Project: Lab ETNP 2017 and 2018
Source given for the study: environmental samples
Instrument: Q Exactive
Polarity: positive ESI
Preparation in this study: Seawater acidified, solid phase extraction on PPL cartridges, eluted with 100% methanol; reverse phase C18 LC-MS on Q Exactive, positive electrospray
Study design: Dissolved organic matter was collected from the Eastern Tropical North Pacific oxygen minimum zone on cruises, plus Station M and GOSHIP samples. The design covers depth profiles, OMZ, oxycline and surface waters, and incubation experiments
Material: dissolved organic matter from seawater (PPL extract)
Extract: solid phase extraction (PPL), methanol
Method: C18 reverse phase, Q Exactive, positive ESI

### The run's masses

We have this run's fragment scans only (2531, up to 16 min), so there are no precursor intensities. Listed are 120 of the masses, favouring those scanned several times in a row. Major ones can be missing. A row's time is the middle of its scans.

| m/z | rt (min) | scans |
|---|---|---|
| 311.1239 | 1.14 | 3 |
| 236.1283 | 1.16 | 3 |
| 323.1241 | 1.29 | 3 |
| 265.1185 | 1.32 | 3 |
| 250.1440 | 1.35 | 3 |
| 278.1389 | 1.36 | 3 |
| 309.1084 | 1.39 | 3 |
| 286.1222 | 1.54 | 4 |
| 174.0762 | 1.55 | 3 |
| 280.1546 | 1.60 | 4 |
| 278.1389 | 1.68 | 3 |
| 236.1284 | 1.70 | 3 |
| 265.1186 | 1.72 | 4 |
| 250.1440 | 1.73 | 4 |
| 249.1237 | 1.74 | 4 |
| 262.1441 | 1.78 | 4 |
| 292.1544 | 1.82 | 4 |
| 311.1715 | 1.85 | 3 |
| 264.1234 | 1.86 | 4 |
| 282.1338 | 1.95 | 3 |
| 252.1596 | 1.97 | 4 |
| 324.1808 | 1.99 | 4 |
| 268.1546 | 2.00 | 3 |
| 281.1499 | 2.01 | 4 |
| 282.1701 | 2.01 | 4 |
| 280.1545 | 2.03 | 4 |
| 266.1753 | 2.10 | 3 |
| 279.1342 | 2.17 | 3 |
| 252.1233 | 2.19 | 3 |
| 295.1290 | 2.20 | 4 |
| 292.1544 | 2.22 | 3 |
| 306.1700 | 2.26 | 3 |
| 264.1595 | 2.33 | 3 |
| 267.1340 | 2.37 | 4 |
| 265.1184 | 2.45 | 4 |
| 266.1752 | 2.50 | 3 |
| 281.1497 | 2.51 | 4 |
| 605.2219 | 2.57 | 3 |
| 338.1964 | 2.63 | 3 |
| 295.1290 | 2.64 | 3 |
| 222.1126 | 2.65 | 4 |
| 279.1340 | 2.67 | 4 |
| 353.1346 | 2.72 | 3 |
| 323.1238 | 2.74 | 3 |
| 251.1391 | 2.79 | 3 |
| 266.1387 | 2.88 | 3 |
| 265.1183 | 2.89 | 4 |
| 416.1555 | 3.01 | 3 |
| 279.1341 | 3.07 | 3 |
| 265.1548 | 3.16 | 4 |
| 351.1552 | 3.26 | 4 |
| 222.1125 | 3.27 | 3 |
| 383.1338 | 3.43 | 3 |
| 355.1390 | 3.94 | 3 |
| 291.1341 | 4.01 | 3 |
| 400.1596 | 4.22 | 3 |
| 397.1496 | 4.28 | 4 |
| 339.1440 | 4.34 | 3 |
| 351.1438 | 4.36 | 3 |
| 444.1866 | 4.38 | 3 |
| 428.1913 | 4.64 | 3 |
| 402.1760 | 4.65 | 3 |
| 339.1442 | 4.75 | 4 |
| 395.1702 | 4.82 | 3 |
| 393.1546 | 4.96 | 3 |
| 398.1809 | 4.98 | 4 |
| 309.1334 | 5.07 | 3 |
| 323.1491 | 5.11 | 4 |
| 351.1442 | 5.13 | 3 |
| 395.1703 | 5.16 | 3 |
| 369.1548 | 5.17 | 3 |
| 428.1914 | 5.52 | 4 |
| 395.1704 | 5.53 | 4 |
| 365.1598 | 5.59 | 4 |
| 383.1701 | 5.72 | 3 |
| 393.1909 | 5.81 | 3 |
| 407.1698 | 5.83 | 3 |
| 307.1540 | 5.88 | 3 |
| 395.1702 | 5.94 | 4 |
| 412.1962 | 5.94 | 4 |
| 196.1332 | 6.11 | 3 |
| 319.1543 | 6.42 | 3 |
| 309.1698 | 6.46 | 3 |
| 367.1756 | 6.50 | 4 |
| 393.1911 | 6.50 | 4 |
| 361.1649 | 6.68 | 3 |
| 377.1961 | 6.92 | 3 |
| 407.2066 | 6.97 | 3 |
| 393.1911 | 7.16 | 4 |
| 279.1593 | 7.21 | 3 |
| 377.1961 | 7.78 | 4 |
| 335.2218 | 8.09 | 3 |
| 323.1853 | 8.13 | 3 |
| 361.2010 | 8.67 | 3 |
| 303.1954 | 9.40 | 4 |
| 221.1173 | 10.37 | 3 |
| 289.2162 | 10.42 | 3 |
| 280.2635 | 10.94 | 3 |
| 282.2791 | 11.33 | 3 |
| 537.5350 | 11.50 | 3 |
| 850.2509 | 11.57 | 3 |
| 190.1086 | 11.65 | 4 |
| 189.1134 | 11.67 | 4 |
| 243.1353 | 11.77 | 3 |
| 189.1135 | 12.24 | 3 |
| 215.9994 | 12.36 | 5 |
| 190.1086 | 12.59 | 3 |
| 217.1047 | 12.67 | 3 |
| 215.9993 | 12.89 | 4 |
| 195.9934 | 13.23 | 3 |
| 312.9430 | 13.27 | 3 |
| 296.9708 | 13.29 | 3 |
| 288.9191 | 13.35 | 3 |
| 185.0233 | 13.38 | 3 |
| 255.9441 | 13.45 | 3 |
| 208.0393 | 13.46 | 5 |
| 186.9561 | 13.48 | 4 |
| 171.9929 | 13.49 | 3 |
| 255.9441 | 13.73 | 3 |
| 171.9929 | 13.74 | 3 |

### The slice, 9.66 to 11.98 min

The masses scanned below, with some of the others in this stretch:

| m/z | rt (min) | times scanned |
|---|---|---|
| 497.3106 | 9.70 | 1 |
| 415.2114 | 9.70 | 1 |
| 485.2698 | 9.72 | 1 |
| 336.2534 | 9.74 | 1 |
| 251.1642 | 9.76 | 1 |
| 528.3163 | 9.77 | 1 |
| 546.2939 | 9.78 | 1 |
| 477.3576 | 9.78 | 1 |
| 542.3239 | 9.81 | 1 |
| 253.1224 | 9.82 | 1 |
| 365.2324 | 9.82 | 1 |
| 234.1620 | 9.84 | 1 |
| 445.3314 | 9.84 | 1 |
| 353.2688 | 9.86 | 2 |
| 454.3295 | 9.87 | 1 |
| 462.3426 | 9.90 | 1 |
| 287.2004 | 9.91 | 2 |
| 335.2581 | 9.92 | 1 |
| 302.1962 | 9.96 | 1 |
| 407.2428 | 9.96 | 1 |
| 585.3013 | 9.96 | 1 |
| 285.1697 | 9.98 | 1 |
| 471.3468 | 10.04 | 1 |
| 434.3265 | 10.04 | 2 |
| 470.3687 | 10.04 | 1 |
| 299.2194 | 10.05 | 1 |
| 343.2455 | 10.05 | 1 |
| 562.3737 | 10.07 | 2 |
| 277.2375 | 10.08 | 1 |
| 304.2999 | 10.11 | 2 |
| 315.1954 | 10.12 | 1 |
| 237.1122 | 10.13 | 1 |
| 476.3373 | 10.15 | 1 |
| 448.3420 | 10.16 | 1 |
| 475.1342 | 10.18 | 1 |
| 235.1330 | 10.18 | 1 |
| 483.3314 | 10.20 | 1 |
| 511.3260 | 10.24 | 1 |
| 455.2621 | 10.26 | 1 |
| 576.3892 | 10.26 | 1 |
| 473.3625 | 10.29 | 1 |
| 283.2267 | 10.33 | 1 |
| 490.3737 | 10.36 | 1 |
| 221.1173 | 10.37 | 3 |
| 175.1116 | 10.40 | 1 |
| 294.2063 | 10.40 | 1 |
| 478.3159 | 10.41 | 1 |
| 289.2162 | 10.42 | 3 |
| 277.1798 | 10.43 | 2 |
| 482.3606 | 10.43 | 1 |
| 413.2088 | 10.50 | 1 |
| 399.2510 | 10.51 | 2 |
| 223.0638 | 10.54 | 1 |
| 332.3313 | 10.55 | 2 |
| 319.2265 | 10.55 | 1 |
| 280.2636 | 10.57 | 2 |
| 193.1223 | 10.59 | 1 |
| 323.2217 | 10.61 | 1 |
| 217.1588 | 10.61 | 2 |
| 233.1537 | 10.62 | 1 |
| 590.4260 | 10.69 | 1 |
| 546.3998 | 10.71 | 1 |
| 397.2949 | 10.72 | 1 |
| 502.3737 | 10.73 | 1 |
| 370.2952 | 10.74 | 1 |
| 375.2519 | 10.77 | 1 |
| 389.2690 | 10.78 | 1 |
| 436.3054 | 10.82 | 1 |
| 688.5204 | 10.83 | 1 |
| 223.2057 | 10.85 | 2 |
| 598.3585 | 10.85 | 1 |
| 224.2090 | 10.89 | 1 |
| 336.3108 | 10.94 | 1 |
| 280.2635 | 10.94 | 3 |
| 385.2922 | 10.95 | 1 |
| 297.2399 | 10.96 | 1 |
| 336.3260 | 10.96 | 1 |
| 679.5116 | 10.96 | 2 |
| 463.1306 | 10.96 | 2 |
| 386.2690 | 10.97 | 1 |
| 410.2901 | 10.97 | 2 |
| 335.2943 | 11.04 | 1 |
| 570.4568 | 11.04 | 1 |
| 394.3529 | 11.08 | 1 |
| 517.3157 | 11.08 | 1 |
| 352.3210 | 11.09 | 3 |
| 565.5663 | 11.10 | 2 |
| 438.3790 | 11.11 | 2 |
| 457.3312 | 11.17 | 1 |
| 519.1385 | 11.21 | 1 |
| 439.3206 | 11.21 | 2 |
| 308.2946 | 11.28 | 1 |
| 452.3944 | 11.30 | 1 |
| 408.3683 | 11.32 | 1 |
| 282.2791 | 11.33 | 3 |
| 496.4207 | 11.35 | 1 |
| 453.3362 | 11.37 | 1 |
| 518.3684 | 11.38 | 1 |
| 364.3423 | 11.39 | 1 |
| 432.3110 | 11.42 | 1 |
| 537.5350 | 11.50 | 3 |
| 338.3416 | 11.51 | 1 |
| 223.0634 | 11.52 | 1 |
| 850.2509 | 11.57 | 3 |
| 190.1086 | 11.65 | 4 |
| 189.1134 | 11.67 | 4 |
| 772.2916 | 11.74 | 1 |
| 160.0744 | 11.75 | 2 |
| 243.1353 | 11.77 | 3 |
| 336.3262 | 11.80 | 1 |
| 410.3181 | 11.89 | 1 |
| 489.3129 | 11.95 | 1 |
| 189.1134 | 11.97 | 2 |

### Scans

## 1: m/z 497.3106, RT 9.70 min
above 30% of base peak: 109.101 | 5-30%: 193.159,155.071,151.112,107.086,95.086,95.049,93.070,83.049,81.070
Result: Ion C27H45O8+, likely [M+H]+ of C27H44O8; structure open. Confidence 0.85.
Assigned peaks: 81.070: C6H9+; 83.049: C5H7O+; 93.070: C7H9+; 95.049: C6H7O+; 95.086: C7H11+; 107.086: C8H11+; 109.101: C8H13+; 151.112: C10H15O+; 155.071: C8H11O3+; 193.159: C13H21O+

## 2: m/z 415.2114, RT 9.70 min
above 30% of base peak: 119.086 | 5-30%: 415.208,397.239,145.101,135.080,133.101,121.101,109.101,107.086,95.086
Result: Ion formula probably C24H31O6+. Confidence 0.89.
Assigned peaks: 95.086: C7H11+; 107.086: C8H11+; 109.101: C8H13+; 119.086: C9H11+; 415.208: C24H31O6+ (precursor)

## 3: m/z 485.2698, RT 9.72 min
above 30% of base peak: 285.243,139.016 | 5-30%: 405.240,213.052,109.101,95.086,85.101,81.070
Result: Low-mass fragments fit 109.101 C8H13+, 95.086 C7H11+, 85.101 C6H13+, 81.070 C6H9+. Formula: undetermined. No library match.

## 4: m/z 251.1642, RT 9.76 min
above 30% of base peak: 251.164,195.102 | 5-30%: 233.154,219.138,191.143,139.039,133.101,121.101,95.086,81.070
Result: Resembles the [M+H]+ spectrum of alpha-Cyperone (C=C(C)C1C=C2C(C)C(=O)CCC2(C)CC1, m/z 219.1743); the precursor differs by +O2. Likely C15H22O3, observed as [M+H]+. The link is tentative.
Assigned peaks: 81.070: C6H9+; 95.086: C7H11+; 191.143: C13H19O+ (loss of C2H4O2); 195.102: C11H15O3+ (loss of C4H8); 233.154: C15H21O2+ (loss of H2O); 251.164: C15H23O3+ (precursor)

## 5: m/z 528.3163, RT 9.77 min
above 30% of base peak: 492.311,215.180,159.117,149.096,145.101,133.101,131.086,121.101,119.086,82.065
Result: Ion formula probably C27H46NO9+. This scan alone may not settle the call. Confidence 0.72.
Assigned peaks: 82.065: C5H8N+; 119.086: C9H11+; 131.086: C10H11+; 149.096: C10H13O+; 159.117: C12H15+; 215.180: C16H23+

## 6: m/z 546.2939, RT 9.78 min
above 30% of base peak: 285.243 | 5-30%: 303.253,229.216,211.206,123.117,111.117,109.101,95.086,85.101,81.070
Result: A weak lead: SQMG 14:0, C23H44O11S, [M+NH4]+. Confidence 0.67.
Assigned peaks: 81.070: C6H9+; 85.101: C6H13+; 95.086: C7H11+; 109.101: C8H13+; 111.117: C8H15+; 123.117: C9H15+; 211.206: C14H27O+; 229.216: C14H29O2+; 285.243: C17H33O3+; 303.253: C17H35O4+

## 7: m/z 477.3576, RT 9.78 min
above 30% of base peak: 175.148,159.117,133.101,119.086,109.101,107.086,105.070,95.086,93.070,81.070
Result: The ion is C29H49O5+. Confidence 0.99.
Assigned peaks: 81.070: C6H9+; 93.070: C7H9+; 95.086: C7H11+; 105.070: C8H9+; 107.086: C8H11+; 109.101: C8H13+; 119.086: C9H11+; 159.117: C12H15+; 175.148: C13H19+

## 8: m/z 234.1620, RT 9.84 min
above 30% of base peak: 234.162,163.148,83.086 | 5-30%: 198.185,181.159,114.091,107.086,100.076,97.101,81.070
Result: [M+H]+ of C12H24ClNO; a weak lead is 12-chlorododecanamide, NC(=O)CCCCCCCCCCCCl or something close to it. Confidence 0.68.
Assigned peaks: 81.070: C6H9+; 83.086: C6H11+; 97.101: C7H13+; 100.076: C5H10NO+; 107.086: C8H11+; 114.091: C6H12NO+; 198.185: C12H24NO+ (loss of HCl); 234.162: C12H25ClNO+ (precursor)

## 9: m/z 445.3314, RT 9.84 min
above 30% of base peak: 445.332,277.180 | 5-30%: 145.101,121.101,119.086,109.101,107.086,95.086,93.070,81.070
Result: The ion is C28H45O4+. Confidence 1.00.
Assigned peaks: 81.070: C6H9+; 93.070: C7H9+; 95.086: C7H11+; 107.086: C8H11+; 109.101: C8H13+; 119.086: C9H11+; 277.180: C17H25O3+; 445.332: C28H45O4+ (precursor)

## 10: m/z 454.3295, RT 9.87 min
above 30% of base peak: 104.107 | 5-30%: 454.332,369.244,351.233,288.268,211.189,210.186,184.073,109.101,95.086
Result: Likely the lipid LPC O-14:0 (C22H48NO6P, [M+H]+). Confidence 0.73.
Assigned peaks: 95.086: C7H11+; 104.107: C5H14NO+; 109.101: C8H13+; 184.073: C5H15NO4P+; 210.186: C13H24NO+; 288.268: C20H34N+; 454.332: C22H49NO6P+ (precursor)

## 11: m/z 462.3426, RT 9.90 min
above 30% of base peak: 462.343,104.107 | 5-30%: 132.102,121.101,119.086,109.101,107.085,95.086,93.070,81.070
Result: [M+H]+ of C24H47NO7; a weak lead is LDGCC 14:0, CCCCCCCCCCCCCC(=O)OCC(O)COC(OCC[N+](C)(C)C)C(=O)[O-] or something close to it. Confidence 0.63.
Possible structures for C24H47NO7 [M+H]+ (probability): LDGCC 14:0, CCCCCCCCCCCCCC(=O)OCC(O)COC(OCC[N+](C)(C)C)C(=O)[O-] 0.42; something else 0.58
Assigned peaks: 81.070: C6H9+; 93.070: C7H9+; 95.086: C7H11+; 104.107: C5H14NO+; 107.085: C8H11+; 109.101: C8H13+; 119.086: C9H11+; 132.102: C6H14NO2+; 462.343: C24H48NO7+ (precursor)

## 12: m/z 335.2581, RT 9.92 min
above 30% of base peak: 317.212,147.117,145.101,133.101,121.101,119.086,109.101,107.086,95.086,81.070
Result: The ion is C21H35O3+. Confidence 0.99.
Assigned peaks: 81.070: C6H9+; 95.086: C7H11+; 107.086: C8H11+; 109.101: C8H13+; 119.086: C9H11+; 147.117: C11H15+

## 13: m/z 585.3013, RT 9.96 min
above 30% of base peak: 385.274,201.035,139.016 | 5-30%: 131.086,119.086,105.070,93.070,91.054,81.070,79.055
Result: Low-mass fragments fit 131.086 C10H11+, 119.086 C9H11+, 105.070 C8H9+, 93.070 C7H9+, 91.054 C7H7+, 81.070 C6H9+, 79.055 C6H7+. Formula: undetermined. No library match.

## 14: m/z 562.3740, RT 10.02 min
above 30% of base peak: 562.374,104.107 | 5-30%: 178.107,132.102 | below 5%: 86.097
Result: [M+H]+ of C32H51NO7; a weak lead is LDGCC 22:6, CCC=CCC=CCC=CCC=CCC=CCC=CCCC(=O)OCC(O)COC(OCC[N+](C)(C)C)C(=O)[O-] or something close to it. Confidence 0.67.
Assigned peaks: 86.097: C5H12N+; 104.107: C5H14NO+; 132.102: C6H14NO2+; 178.107: C7H16NO4+; 562.374: C32H52NO7+ (precursor)

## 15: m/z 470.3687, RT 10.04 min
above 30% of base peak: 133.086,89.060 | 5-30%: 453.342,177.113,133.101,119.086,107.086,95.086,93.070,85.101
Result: [M+NH4]+ of C23H48O8; a weak lead is CCCCCCCCCOCCOCCOCCOCCOCCOCCOCCO or something close to it. Confidence 0.51.
Possible structures for C23H48O8 [M+NH4]+ (probability): CCCCCCCCCOCCOCCOCCOCCOCCOCCOCCO 0.22; something else 0.78
Assigned peaks: 85.101: C6H13+; 89.060: C4H9O2+; 93.070: C7H9+; 95.086: C7H11+; 107.086: C8H11+; 119.086: C9H11+; 177.113: C8H17O4+; 453.342: C23H49O8+ (loss of NH3)

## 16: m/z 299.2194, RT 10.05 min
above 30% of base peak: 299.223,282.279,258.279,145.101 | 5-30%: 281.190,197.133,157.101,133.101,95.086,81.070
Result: Low-mass fragments fit 95.086 C7H11+, 81.070 C6H9+. Formula: undetermined. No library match.

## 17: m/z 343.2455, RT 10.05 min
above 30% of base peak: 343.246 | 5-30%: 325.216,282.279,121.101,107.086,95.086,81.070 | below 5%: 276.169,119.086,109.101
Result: Ion C17H36NaO5+, likely [M+Na]+ of C17H36O5; structure open. Confidence 0.93. Likely class: Organooxygen compounds. This ion alone may not settle the call.
Assigned peaks: 81.070: C6H9+; 95.086: C7H11+; 107.086: C8H11+; 109.101: C8H13+; 119.086: C9H11+; 343.246: C17H36NaO5+ (precursor)

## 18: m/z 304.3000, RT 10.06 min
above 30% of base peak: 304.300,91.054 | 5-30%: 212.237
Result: Benzododecinium, CCCCCCCCCCCC[N+](C)(C)Cc1ccccc1 or a close isomer (C21H38N, [M]+). Confidence 0.97. Likely class: Benzene and substituted derivatives.
Assigned peaks: 91.054: C7H7+; 212.237: C14H30N+ (loss of C7H8); 304.300: C21H38N+ (precursor)

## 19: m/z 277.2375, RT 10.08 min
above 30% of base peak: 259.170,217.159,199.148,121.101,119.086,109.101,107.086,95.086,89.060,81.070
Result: Ion formula probably C15H33O4+.

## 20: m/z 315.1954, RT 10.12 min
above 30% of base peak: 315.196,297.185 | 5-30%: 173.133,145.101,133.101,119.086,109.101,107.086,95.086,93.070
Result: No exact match. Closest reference: 7-hydroxy-10-(hydroxymethyl)-4,8,11,15-tetramethylbicyclo[11.2.0]pentadeca-4,8,14-trien-6-one, CC1=CC(=O)C(O)C(C)=CC(CO)C(C)CC2C=C(C)C2CC1 ([M+H-H2O]+ 301.2162), shifted by +13.9793 (+O -H2). Ion formula C20H27O3+. The formula is firmer than the structure.
Assigned peaks: 93.070: C7H9+; 95.086: C7H11+; 107.086: C8H11+; 109.101: C8H13+; 119.086: C9H11+; 173.133: C13H17+; 297.185: C20H25O2+ (loss of H2O); 315.196: C20H27O3+ (precursor)

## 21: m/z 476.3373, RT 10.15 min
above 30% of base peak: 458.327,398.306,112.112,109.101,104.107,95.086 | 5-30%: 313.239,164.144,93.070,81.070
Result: The ion is C28H46NO5+. Confidence 1.00. Likely class: Steroids and steroid derivatives.
Assigned peaks: 81.070: C6H9+; 93.070: C7H9+; 95.086: C7H11+; 104.107: C5H14NO+; 109.101: C8H13+; 112.112: C7H14N+; 164.144: C11H18N+; 313.239: C21H31NO+•; 398.306: C26H40NO2+ (loss of C2H6O3); 458.327: C28H44NO4+ (loss of H2O)

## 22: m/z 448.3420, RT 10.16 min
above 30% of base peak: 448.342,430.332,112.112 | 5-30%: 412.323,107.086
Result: The ion is C27H46NO4+. Confidence 1.00.
Assigned peaks: 107.086: C8H11+; 112.112: C7H14N+; 430.332: C27H44NO3+ (loss of H2O); 448.342: C27H46NO4+ (precursor)

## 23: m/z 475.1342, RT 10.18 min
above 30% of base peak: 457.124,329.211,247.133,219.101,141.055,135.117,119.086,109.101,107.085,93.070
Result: Mass differences fit H2O to 457.124. Low-mass fragments fit 141.055 C7H9O3+, 135.117 C10H15+, 119.086 C9H11+, 109.101 C8H13+, 107.085 C8H11+, 93.070 C7H9+. Formula: undetermined. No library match.

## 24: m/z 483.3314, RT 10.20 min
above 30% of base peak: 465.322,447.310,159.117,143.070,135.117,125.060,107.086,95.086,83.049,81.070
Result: The ion is C27H47O7+. Confidence 0.99.
Assigned peaks: 81.070: C6H9+; 83.049: C5H7O+; 95.086: C7H11+; 107.086: C8H11+; 125.060: C7H9O2+; 135.117: C10H15+; 143.070: C7H11O3+; 159.117: C12H15+; 447.310: C27H43O5+ (loss of 2 H2O); 465.322: C27H45O6+ (loss of H2O)

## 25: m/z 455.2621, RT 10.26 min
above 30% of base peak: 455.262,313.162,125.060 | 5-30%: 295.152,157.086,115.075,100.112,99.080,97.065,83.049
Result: Ion C22H40NaO8+, likely [M+Na]+ of C22H40O8; structure open. Confidence 0.95.
Assigned peaks: 83.049: C5H7O+; 97.065: C6H9O+; 99.080: C6H11O+; 115.075: C6H11O2+; 125.060: C7H9O2+; 157.086: C8H13O3+; 295.152: C14H24NaO5+; 313.162: C14H26NaO6+; 455.262: C22H40NaO8+ (precursor)

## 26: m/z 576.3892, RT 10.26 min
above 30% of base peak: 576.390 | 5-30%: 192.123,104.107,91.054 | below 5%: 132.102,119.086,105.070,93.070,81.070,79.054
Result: The ion is C33H54NO7+. Confidence 0.99.
Assigned peaks: 79.054: C6H7+; 81.070: C6H9+; 91.054: C7H7+; 93.070: C7H9+; 104.107: C5H14NO+; 105.070: C8H9+; 119.086: C9H11+; 132.102: C6H14NO2+; 192.123: C8H18NO4+; 576.390: C33H54NO7+ (precursor)

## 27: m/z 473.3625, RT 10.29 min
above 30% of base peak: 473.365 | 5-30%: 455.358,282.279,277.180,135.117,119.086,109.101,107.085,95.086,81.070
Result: The ion is C30H49O4+. Confidence 1.00.
Assigned peaks: 81.070: C6H9+; 95.086: C7H11+; 107.085: C8H11+; 109.101: C8H13+; 119.086: C9H11+; 135.117: C10H15+; 277.180: C17H25O3+; 473.365: C30H49O4+ (precursor)

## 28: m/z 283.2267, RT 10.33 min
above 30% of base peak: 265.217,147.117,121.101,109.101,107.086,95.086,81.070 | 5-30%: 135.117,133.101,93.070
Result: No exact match. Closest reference: FA 18:2;O3 ([M+H-H2O]+ 311.2217), shifted by -27.9949 (-CO). Ion formula C17H31O3+. The scaffold is a hypothesis.
Assigned peaks: 81.070: C6H9+; 93.070: C7H9+; 95.086: C7H11+; 107.086: C8H11+; 109.101: C8H13+; 135.117: C10H15+; 147.117: C11H15+; 265.217: C17H29O2+ (loss of H2O)

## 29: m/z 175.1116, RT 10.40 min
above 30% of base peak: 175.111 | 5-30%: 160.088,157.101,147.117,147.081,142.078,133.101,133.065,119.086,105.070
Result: The ion is C12H15O+. Confidence 1.00.
Assigned peaks: 105.070: C8H9+ (loss of C4H6O); 119.086: C9H11+ (loss of C3H4O); 133.065: C9H9O+ (loss of C3H6); 142.078: C11H10+•; 147.081: C10H11O+ (loss of C2H4); 147.117: C11H15+ (loss of CO); 157.101: C12H13+ (loss of H2O); 160.088: C11H12O+•; 175.111: C12H15O+ (precursor)

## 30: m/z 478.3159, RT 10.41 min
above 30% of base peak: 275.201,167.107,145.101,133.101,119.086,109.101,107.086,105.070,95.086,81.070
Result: The ion is C27H44NO6+. Confidence 0.99.
Assigned peaks: 81.070: C6H9+; 95.086: C7H11+; 105.070: C8H9+; 107.086: C8H11+; 109.101: C8H13+; 119.086: C9H11+; 167.107: C10H15O2+; 275.201: C18H27O2+

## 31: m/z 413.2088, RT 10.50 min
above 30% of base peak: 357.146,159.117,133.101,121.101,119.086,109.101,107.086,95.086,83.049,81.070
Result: C23H34KO4+ fits the precursor's mass; [M+K]+ of C23H34O4. Structure not assigned.
Assigned peaks: 81.070: C6H9+; 83.049: C5H7O+; 95.086: C7H11+; 107.086: C8H11+; 109.101: C8H13+; 119.086: C9H11+; 159.117: C12H15+; 357.146: C19H26KO4+ (loss of C4H8)

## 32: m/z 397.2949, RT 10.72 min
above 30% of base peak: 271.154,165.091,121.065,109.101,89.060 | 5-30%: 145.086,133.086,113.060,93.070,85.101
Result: Ion C23H41O5+, likely [M+H]+ of C23H40O5; structure open. Confidence 0.86.
Possible structures for C23H40O5 [M+H]+ (probability): nonoxynol 4, CCCCCCCCCc1ccc(OCCOCCOCCOCCO)cc1 0.22; something else 0.78
Assigned peaks: 85.101: C6H13+; 93.070: C7H9+; 109.101: C8H13+; 113.060: C6H9O2+; 121.065: C8H9O+; 165.091: C10H13O2+; 271.154: C14H23O5+

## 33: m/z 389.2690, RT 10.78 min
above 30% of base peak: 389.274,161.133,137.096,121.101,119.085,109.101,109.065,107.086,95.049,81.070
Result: Ion C24H37O4+, likely [M+H]+ of C24H36O4; structure open. Confidence 0.83.
Assigned peaks: 81.070: C6H9+; 95.049: C6H7O+; 107.086: C8H11+; 109.065: C7H9O+; 109.101: C8H13+; 119.085: C9H11+; 137.096: C9H13O+; 161.133: C12H17+

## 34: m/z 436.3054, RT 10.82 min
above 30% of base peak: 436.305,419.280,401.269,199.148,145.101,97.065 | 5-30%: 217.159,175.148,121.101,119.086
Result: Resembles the [M+NH4]+ spectrum of 12-Ketolithocholic acid (CC(CCC(=O)O)C1CCC2C3CCC4CC(O)CCC4(C)C3CC(=O)C12C, m/z 408.3108); the precursor differs by +CO. That gives C25H38O5 ([M+NH4]+). The scaffold is a hypothesis.
Assigned peaks: 97.065: C6H9O+; 119.086: C9H11+; 175.148: C13H19+; 199.148: C15H19+; 401.269: C25H37O4+ (loss of H2O + NH3); 419.280: C25H39O5+ (loss of NH3); 436.305: C25H42NO5+ (precursor)

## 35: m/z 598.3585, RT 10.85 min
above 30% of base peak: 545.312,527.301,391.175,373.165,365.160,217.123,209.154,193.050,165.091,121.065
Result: Ion C31H52NO10+, likely [M+NH4]+ of C31H48O10; structure open. Confidence 0.86.
Assigned peaks: 121.065: C8H9O+; 165.091: C10H13O2+; 193.050: C10H9O4+; 209.154: C13H21O2+; 217.123: C14H17O2+; 365.160: C19H25O7+; 527.301: C31H43O7+; 545.312: C31H45O8+ (loss of 2 H2O + NH3)

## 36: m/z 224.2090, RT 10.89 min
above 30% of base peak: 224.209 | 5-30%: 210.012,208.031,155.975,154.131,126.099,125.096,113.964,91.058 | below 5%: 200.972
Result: The ion is C15H27O+. What was isolated is the M+1 isotope of that ion.

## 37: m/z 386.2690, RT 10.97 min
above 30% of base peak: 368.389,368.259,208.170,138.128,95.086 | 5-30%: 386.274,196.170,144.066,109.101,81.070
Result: The ion is C24H36NO3+. Confidence 1.00.
Assigned peaks: 81.070: C6H9+; 95.086: C7H11+; 109.101: C8H13+; 138.128: C9H16N+; 144.066: C6H10NO3+; 196.170: C12H22NO+; 208.170: C13H22NO+; 368.259: C24H34NO2+ (loss of H2O)

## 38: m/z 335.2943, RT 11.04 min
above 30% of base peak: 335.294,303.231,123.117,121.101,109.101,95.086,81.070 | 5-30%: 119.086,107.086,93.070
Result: The ion is C22H39O2+. Confidence 1.00.
Assigned peaks: 81.070: C6H9+; 93.070: C7H9+; 95.086: C7H11+; 107.086: C8H11+; 109.101: C8H13+; 119.086: C9H11+; 123.117: C9H15+; 335.294: C22H39O2+ (precursor)

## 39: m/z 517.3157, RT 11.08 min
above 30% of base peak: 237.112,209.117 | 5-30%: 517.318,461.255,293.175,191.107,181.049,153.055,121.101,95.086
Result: The ion is C30H45O7+. Confidence 0.99.
Assigned peaks: 95.086: C7H11+; 153.055: C8H9O3+; 181.049: C9H9O4+; 191.107: C12H15O2+; 209.117: C12H17O3+; 237.112: C13H17O4+; 293.175: C17H25O4+; 517.318: C30H45O7+ (precursor)

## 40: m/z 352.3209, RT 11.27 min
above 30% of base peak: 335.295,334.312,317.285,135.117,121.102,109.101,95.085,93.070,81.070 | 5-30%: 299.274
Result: A weak lead: FA 22:3, C22H38O2, [M+NH4]+. Confidence 0.64.
Assigned peaks: 81.070: C6H9+; 93.070: C7H9+; 95.085: C7H11+; 109.101: C8H13+; 135.117: C10H15+; 299.274: C22H35+ (loss of 2 H2O + NH3); 317.285: C22H37O+ (loss of H2O + NH3); 335.295: C22H39O2+ (loss of NH3)

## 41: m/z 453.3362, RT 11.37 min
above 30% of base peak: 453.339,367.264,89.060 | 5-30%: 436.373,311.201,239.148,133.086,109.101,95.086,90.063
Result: The ion is C30H45O3+. Confidence 0.99.
Assigned peaks: 95.086: C7H11+; 109.101: C8H13+; 311.201: C21H27O2+; 367.264: C25H35O2+ (loss of C5H10O); 453.339: C30H45O3+ (precursor)

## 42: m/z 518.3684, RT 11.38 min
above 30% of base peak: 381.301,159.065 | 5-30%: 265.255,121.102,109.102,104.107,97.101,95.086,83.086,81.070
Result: The ion is C27H52NO8+. Confidence 1.00.
Assigned peaks: 81.070: C6H9+; 83.086: C6H11+; 95.086: C7H11+; 97.101: C7H13+; 109.102: C8H13+; 159.065: C7H11O4+; 381.301: C23H41O4+

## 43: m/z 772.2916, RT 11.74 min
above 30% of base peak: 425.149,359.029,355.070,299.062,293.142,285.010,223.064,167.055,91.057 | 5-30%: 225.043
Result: Reads as siloxane background ion. Confidence 0.95.

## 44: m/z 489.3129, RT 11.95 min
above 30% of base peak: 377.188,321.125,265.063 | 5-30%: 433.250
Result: Ion C29H46O4P+, likely [M+H]+ of C29H45O4P; structure open. Confidence 0.94.
Assigned peaks: 265.063: C13H14O4P+; 321.125: C17H22O4P+; 377.188: C21H30O4P+; 433.250: C25H38O4P+ (loss of C4H8)

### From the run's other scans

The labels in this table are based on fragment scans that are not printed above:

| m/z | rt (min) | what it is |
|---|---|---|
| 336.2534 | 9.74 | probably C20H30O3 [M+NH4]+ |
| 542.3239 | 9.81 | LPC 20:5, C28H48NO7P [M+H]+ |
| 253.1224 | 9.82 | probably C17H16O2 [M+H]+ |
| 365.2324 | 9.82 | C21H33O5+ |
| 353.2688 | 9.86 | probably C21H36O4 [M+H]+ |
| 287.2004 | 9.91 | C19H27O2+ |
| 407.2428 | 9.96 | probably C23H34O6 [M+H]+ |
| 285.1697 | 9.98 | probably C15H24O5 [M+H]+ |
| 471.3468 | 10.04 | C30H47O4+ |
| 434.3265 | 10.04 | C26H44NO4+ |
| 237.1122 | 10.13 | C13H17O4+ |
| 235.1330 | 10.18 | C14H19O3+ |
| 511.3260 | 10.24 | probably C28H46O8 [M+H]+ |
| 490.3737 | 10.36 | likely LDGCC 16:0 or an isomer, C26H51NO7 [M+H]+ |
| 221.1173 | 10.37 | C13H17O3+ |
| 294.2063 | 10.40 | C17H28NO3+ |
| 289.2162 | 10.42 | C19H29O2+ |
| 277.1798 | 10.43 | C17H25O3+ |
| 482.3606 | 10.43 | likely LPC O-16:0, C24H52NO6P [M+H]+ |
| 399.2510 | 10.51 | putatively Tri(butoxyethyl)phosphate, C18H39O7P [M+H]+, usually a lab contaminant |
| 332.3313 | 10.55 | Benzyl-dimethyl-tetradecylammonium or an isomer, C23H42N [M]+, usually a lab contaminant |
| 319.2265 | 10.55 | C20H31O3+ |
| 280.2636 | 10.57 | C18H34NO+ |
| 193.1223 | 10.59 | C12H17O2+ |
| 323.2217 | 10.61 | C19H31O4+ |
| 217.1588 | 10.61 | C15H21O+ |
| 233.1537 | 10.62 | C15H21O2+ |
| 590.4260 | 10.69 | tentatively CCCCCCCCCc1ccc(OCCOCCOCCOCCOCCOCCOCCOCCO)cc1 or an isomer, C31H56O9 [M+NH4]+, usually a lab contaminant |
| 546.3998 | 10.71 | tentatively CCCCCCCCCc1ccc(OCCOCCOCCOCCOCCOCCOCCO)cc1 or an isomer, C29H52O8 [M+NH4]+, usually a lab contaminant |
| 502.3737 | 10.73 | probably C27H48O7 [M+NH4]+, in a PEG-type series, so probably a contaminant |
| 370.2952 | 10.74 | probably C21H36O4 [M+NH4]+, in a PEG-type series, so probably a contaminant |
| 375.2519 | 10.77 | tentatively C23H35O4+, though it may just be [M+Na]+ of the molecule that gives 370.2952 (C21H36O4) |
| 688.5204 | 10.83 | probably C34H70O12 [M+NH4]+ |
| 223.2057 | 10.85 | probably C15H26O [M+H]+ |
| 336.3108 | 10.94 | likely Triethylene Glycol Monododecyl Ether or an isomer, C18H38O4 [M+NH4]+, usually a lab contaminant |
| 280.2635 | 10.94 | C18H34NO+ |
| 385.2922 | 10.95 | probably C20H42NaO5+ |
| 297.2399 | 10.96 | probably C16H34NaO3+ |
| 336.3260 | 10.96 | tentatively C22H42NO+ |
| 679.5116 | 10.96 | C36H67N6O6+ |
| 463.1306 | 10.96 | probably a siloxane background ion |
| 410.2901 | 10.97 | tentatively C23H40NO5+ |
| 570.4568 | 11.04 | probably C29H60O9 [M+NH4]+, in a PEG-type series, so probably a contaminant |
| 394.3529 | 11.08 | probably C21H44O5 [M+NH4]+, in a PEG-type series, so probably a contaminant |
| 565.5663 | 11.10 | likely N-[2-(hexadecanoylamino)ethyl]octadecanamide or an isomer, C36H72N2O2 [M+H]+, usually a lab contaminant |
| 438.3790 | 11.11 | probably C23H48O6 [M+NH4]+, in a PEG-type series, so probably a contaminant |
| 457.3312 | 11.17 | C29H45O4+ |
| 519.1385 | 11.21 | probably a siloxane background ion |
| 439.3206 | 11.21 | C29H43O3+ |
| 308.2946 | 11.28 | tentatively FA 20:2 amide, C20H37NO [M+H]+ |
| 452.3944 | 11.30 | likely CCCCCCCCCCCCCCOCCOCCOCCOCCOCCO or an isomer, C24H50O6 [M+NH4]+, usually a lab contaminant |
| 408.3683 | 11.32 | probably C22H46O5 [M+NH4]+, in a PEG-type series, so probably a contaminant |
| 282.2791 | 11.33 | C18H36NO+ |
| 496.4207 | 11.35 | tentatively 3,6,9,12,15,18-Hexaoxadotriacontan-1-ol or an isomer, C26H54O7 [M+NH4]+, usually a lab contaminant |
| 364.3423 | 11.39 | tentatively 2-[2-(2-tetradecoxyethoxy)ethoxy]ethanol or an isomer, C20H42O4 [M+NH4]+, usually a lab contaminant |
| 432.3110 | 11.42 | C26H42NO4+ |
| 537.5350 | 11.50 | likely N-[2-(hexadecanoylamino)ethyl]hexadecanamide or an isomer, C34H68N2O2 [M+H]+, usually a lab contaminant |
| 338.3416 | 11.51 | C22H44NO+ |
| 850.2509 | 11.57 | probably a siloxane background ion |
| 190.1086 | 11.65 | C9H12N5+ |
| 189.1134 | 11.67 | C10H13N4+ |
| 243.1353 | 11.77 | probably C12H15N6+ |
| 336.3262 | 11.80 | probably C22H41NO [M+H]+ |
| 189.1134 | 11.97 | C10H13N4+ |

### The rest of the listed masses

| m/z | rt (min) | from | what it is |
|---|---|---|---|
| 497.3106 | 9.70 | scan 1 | probably C27H44O8 [M+H]+ |
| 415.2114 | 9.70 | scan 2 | tentatively C24H31O6+ |
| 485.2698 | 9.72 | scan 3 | no label |
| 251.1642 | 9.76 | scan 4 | probably C15H22O3 [M+H]+ |
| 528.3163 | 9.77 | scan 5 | tentatively C27H46NO9+ |
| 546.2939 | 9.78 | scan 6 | tentatively SQMG 14:0, C23H44O11S [M+NH4]+ |
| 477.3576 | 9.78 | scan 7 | C29H49O5+ |
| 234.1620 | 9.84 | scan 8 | tentatively 12-chlorododecanamide or an isomer, C12H24ClNO [M+H]+ |
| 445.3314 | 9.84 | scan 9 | C28H45O4+ |
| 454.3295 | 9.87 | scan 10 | likely LPC O-14:0, C22H48NO6P [M+H]+ |
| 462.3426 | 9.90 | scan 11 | tentatively LDGCC 14:0 or an isomer, C24H47NO7 [M+H]+ |
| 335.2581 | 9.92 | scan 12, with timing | probably [M+H-H2O]+ of the molecule that gives 353.2688 (C21H36O4) |
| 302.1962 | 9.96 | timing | probably [M+NH4]+ of the molecule that gives 285.1697 (C15H24O5) |
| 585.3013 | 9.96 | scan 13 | no label |
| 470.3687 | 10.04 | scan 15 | tentatively CCCCCCCCCOCCOCCOCCOCCOCCOCCOCCO or an isomer, C23H48O8 [M+NH4]+, usually a lab contaminant |
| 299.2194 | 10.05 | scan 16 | no label |
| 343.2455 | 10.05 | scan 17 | probably C17H36O5 [M+Na]+ |
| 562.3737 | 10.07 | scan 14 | tentatively LDGCC 22:6 or an isomer, C32H51NO7 [M+H]+ |
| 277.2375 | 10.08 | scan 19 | tentatively C15H33O4+ |
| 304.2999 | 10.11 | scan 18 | Benzododecinium or an isomer, C21H38N [M]+, usually a lab contaminant |
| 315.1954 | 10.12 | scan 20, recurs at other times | C20H27O3+ (perhaps background, or a peak's tail) |
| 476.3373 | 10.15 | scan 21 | C28H46NO5+ |
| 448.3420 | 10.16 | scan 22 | C27H46NO4+ |
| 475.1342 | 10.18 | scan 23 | no label |
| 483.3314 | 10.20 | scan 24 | C27H47O7+ |
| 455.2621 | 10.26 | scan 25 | probably C22H40O8 [M+Na]+ |
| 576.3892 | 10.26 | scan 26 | C33H54NO7+ |
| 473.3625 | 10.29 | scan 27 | C30H49O4+ |
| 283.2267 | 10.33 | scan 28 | C17H31O3+ |
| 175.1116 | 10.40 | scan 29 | C12H15O+ |
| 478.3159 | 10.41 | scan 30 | C27H44NO6+ |
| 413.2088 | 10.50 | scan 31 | probably C23H34O4 [M+K]+ |
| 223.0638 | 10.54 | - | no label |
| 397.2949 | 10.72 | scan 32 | probably C23H40O5 [M+H]+ |
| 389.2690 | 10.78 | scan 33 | probably C24H36O4 [M+H]+ |
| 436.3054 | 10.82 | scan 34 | probably C25H38O5 [M+NH4]+ |
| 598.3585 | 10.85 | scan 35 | probably C31H48O10 [M+NH4]+ |
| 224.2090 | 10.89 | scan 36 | perhaps an isotope peak of C15H27O+ |
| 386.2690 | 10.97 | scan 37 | C24H36NO3+ |
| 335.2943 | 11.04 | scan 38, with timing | probably [M+H]+ of the molecule that gives 352.3210 (tentatively FA 22:3) |
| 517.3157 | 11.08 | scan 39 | C30H45O7+ |
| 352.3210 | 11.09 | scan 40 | tentatively FA 22:3, C22H38O2 [M+NH4]+ |
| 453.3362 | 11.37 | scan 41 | C30H45O3+ |
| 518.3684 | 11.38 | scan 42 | C27H52NO8+ |
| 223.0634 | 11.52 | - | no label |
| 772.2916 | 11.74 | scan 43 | probably a siloxane background ion |
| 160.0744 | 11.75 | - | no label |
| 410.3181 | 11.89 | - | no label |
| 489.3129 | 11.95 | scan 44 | probably C29H45O4P [M+H]+ |

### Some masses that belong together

- At 9.86 min, 2 masses probably come from one molecule, C21H36O4: 353.2688 [M+H]+ and 335.2581 [M+H-H2O]+.
- At 9.98 min, 2 masses probably come from one molecule, C15H24O5: 285.1697 [M+H]+ and 302.1962 [M+NH4]+.
- At 11.09 min, 2 masses probably come from one molecule, tentatively FA 22:3 (C22H38O2): 352.3210 [M+NH4]+ and 335.2943 [M+H]+.